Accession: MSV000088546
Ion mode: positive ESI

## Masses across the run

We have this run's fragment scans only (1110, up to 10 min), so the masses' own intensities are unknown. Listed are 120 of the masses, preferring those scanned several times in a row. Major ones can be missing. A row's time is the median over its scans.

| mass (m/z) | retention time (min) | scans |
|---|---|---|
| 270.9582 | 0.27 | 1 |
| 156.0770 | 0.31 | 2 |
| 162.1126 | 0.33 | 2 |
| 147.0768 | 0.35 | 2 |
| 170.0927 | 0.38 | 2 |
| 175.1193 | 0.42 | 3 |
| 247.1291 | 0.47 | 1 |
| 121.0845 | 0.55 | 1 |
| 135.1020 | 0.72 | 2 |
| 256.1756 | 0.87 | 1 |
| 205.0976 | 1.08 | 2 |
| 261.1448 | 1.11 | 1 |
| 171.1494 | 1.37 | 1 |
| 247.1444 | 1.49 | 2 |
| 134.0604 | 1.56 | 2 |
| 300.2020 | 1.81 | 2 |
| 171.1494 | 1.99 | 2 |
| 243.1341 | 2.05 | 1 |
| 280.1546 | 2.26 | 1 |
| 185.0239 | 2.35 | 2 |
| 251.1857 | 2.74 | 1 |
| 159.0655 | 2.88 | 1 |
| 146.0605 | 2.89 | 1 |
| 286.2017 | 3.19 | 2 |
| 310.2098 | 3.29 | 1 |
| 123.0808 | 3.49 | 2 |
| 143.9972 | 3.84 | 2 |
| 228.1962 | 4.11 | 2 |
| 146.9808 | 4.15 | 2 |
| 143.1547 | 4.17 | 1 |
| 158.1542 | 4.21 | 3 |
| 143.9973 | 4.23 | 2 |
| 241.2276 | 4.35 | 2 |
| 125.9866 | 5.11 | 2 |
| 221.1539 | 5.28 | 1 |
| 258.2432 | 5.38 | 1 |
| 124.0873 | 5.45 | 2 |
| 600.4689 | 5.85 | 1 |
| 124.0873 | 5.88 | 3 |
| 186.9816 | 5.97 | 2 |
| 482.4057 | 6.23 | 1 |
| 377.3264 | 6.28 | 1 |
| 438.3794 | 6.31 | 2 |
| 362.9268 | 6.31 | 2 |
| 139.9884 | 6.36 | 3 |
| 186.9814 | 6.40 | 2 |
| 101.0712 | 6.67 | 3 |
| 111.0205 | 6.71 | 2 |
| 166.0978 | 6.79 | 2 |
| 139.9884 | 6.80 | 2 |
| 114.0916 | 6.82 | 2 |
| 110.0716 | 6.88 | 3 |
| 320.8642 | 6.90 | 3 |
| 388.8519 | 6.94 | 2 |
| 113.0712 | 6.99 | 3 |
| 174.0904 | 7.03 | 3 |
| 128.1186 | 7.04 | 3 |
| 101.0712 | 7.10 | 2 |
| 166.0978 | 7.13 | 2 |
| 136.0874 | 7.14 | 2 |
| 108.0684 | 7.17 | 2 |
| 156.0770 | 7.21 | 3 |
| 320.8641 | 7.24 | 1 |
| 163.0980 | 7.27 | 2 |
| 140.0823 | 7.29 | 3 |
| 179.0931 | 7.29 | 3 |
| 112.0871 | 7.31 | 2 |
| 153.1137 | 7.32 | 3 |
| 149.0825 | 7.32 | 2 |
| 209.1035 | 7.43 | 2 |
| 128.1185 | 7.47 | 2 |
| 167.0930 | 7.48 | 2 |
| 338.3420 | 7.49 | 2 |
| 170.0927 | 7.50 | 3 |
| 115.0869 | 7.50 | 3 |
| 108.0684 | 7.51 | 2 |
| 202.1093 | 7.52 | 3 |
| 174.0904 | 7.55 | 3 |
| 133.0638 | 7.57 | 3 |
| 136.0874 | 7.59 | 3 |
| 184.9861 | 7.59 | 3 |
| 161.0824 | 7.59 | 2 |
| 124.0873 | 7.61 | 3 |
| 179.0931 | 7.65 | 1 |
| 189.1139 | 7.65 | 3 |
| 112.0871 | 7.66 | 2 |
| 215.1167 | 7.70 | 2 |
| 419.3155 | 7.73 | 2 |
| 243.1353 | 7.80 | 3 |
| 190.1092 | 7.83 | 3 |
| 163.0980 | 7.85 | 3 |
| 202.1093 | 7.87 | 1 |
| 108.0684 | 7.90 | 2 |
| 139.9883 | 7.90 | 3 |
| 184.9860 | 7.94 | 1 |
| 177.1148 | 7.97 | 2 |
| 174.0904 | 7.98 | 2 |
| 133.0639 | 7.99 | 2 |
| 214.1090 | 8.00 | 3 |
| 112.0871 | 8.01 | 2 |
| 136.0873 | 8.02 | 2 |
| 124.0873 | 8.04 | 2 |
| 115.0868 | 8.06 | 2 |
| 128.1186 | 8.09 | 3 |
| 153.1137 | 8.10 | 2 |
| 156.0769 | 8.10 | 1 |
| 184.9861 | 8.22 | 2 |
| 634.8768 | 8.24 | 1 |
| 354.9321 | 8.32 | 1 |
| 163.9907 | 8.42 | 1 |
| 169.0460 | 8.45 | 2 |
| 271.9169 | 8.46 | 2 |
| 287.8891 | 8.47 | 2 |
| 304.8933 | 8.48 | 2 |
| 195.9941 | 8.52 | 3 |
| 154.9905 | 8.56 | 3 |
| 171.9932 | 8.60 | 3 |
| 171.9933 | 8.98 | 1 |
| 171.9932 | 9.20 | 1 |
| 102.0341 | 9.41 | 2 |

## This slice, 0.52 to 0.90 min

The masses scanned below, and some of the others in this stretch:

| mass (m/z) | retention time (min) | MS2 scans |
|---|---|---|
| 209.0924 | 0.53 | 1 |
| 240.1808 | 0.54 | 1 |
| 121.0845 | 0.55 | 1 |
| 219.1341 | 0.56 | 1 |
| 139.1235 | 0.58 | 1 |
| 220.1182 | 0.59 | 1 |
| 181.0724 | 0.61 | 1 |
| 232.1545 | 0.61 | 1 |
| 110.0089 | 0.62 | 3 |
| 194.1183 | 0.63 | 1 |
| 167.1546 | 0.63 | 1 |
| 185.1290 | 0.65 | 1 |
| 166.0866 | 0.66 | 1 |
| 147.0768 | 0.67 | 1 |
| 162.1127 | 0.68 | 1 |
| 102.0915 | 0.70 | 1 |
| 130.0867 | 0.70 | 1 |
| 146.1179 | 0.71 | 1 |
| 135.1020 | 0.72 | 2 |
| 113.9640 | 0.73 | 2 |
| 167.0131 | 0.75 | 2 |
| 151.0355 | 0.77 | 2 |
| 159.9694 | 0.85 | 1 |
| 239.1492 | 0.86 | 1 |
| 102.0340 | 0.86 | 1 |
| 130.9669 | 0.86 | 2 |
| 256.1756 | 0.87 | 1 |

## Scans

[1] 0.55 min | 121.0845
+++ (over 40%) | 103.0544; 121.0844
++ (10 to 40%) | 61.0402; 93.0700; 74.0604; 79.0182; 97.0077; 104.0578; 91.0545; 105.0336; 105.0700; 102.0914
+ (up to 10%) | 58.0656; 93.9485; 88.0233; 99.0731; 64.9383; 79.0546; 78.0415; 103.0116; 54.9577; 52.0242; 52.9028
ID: Tentative composition C8H10N+. What was isolated is the M+1 isotope of that ion.

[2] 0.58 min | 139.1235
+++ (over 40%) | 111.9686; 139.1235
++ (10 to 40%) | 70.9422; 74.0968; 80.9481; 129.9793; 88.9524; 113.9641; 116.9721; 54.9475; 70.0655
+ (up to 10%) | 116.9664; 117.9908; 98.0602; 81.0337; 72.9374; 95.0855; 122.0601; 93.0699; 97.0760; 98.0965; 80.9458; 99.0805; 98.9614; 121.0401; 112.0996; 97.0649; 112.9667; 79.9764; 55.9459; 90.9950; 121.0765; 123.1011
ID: Tentative composition C8H15N2+. This spectrum alone may not be enough to confirm it. Much of the strong signal is not assigned to this ion.

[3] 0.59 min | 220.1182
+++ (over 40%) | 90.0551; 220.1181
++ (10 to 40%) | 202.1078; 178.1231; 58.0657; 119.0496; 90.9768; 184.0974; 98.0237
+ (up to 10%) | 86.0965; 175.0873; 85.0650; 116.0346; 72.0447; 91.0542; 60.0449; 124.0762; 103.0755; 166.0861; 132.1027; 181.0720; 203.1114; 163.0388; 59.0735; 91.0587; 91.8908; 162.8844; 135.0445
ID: Likely pantothenic acid, CC(C)(CO)C(O)C(=O)NCCC(=O)O (C9H17NO5, [M+H]+). Estimated probability 0.85.
Assigned peaks: 220.1181 C9H18NO5+ precursor | 202.1078 C9H16NO4+ (H2O lost) | 184.0974 C9H14NO3+ (2 H2O lost) | 166.0861 C9H12NO2+ (3 H2O lost) | 132.1027 C6H14NO2+ (C3H4O3 lost) | 124.0762 C7H10NO+ | 119.0496 C8H7O+ | 116.0346 C4H6NO3+ | 103.0755 C5H11O2+ | 98.0237 C4H4NO2+ | 91.0542 C7H7+ | 90.0551 C3H8NO2+ | 86.0965 C5H12N+ | 85.0650 C5H9O+ | 72.0447 C3H6NO+ | 60.0449 C2H6NO+ | 58.0657 C3H8N+
Possible structures for C9H17NO5 [M+H]+ (probability): 0.85 pantothenic acid, CC(C)(CO)C(O)C(=O)NCCC(=O)O | 0.15 not listed

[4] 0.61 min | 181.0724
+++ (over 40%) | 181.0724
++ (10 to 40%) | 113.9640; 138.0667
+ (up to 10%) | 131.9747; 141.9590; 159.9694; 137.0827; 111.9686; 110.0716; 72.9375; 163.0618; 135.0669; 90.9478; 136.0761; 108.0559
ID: Ion formula C7H9N4O2+; adduct and structure open.

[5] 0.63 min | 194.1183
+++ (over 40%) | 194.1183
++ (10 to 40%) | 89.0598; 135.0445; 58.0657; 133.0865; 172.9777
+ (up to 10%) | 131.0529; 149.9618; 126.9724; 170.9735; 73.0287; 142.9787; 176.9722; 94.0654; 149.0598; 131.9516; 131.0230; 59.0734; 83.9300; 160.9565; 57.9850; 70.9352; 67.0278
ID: C11H16NO2+; most likely C11H15NO2 as [M+H]+. No structure assigned. This scan alone may not settle the call. Estimated probability 0.77.
Assigned peaks: 194.1183 C11H16NO2+ precursor | 149.0598 C9H9O2+ (C2H7N lost) | 135.0445 C8H7O2+ (C3H9N lost) | 94.0654 C6H8N+ | 73.0287 C3H5O2+ | 58.0657 C3H8N+

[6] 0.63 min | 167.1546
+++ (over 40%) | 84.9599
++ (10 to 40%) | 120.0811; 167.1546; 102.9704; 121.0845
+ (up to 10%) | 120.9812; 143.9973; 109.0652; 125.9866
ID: Tentative composition C10H19N2+. This spectrum alone may not be enough to confirm it. Much of the strong signal is not assigned to this ion.

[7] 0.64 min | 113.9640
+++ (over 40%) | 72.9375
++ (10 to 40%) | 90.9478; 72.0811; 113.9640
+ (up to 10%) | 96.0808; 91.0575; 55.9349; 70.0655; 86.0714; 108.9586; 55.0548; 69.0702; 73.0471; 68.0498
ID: Reads as iron adduct ion (FeC2H4NO+). Estimated probability 0.97.

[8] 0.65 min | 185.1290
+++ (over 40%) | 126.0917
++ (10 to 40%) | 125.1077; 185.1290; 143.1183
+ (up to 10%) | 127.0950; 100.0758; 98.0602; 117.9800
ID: C9H17N2O2+; most likely C9H16N2O2 as [M+H]+. No structure assigned. Estimated probability 0.88.
Assigned peaks: 185.1290 C9H17N2O2+ precursor | 143.1183 C7H15N2O+ (C2H2O lost) | 126.0917 C7H12NO+ (C2H5NO lost) | 125.1077 C7H13N2+ (C2H4O2 lost) | 100.0758 C5H10NO+ (C4H7NO lost) | 98.0602 C5H8NO+ (C4H9NO lost)
Possible structures for C9H16N2O2 [M+H]+ (probability): 0.44 N-[3-(2-oxopyrrolidin-1-yl)propyl]acetamide, CC(=O)NCCCN1CCCC1=O | 0.56 not listed

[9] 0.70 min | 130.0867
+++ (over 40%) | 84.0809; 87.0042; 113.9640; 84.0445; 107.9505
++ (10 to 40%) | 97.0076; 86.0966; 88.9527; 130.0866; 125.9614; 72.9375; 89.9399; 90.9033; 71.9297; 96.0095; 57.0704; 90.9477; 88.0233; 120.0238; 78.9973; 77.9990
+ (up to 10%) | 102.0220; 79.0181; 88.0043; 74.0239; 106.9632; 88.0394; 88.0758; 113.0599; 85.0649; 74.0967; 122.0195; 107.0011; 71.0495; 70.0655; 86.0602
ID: C6H12NO2+; most likely C6H11NO2 as [M+H]+. No structure assigned. Much of the strong signal is not assigned to this ion.

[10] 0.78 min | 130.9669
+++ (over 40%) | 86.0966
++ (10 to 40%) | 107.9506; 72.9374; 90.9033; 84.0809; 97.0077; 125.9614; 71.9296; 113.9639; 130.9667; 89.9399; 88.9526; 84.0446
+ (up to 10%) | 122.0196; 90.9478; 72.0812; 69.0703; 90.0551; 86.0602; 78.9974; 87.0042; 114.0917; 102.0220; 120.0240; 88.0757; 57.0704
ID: Reads as iron adduct ion (FeC2H5NO2+). Estimated probability 0.97.

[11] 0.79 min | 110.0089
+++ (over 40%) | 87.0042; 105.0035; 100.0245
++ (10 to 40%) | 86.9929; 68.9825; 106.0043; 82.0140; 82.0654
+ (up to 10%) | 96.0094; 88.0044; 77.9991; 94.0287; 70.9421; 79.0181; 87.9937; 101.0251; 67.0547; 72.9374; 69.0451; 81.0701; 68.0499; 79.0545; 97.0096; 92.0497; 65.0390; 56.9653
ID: Reads as magnesium adduct ion (MgC3H4NO2+). Estimated probability 0.83.

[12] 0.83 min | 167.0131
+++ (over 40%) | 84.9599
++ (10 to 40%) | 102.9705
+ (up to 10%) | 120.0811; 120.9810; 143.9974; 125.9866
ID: Reads as calcium adduct ion (CaC5H7N2O2+). Estimated probability 0.86.

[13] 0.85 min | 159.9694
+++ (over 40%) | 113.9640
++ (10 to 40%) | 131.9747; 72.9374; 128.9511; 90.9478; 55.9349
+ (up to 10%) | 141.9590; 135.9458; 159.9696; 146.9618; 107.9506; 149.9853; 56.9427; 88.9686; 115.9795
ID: Reads as inorganic or metal-containing ion. Estimated probability 0.80.

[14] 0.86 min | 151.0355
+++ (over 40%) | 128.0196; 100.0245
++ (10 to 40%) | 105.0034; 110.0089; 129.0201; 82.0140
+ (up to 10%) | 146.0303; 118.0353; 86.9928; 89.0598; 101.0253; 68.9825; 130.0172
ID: Reads as magnesium adduct ion (MgC5H7N2O2+). Estimated probability 0.79.

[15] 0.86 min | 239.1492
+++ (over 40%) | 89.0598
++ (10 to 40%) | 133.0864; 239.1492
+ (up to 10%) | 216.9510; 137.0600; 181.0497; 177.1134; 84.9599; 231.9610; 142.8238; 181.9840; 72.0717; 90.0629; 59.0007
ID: Likely pentaethylene glycol, OCCOCCOCCOCCOCCO (C10H22O6, [M+H]+). Estimated probability 0.83.
Assigned peaks: 239.1492 C10H23O6+ precursor | 177.1134 C8H17O4+ (C2H6O2 lost) | 137.0600 C8H9O2+ | 133.0864 C6H13O3+ | 89.0598 C4H9O2+
Possible structures for C10H22O6 [M+H]+ (probability): 0.83 pentaethylene glycol, OCCOCCOCCOCCOCCO | 0.17 not listed

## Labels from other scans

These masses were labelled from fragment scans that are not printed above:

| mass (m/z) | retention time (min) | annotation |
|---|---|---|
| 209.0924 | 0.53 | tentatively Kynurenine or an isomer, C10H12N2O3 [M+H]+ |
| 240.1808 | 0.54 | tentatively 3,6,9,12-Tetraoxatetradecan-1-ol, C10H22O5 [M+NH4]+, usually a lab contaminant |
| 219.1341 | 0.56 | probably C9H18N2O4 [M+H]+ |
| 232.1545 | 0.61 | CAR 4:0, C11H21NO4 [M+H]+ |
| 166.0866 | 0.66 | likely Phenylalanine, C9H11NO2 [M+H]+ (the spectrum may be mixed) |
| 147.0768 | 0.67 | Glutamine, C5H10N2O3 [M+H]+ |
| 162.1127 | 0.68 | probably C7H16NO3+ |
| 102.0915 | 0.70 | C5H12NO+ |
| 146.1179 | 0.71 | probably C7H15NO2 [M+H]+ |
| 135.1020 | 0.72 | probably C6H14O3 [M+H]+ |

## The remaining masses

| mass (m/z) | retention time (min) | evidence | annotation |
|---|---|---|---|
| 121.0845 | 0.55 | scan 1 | perhaps an isotope peak of C8H10N+ |
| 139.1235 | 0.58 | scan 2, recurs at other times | tentatively C8H15N2+ (the spectrum may be mixed) (perhaps background, or a peak's tail) |
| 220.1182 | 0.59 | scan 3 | likely pantothenic acid, C9H17NO5 [M+H]+ |
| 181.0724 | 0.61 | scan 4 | probably C7H9N4O2+ |
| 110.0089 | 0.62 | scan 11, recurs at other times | probably a magnesium adduct ion (perhaps background, or a peak's tail) |
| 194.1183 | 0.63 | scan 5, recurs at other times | probably C11H15NO2 [M+H]+ (perhaps background, or a peak's tail) |
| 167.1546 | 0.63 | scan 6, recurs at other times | tentatively C10H19N2+ (the spectrum may be mixed) (perhaps background, or a peak's tail) |
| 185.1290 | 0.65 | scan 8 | probably C9H16N2O2 [M+H]+ |
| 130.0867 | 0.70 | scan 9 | probably C6H11NO2 [M+H]+ (the spectrum may be mixed) |
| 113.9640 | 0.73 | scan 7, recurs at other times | probably an iron adduct ion (perhaps background, or a peak's tail) |
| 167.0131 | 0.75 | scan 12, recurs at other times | probably a calcium adduct ion (perhaps background, or a peak's tail) |
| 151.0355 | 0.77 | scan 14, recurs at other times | probably a magnesium adduct ion (perhaps background, or a peak's tail) |
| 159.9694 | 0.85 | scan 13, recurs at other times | probably an inorganic or metal-containing ion (perhaps background, or a peak's tail) |
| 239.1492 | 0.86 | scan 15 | likely pentaethylene glycol, C10H22O6 [M+H]+, usually a lab contaminant |
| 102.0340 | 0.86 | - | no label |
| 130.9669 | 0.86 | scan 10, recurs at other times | probably an iron adduct ion (perhaps background, or a peak's tail) |
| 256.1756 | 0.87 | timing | probably [M+NH4]+ of the molecule that gives 239.1492 (likely pentaethylene glycol), usually a lab contaminant |

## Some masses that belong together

- At 0.86 min, 2 masses probably come from one molecule, likely pentaethylene glycol (C10H22O6), usually a lab contaminant: 239.1492 [M+H]+ and 256.1756 [M+NH4]+.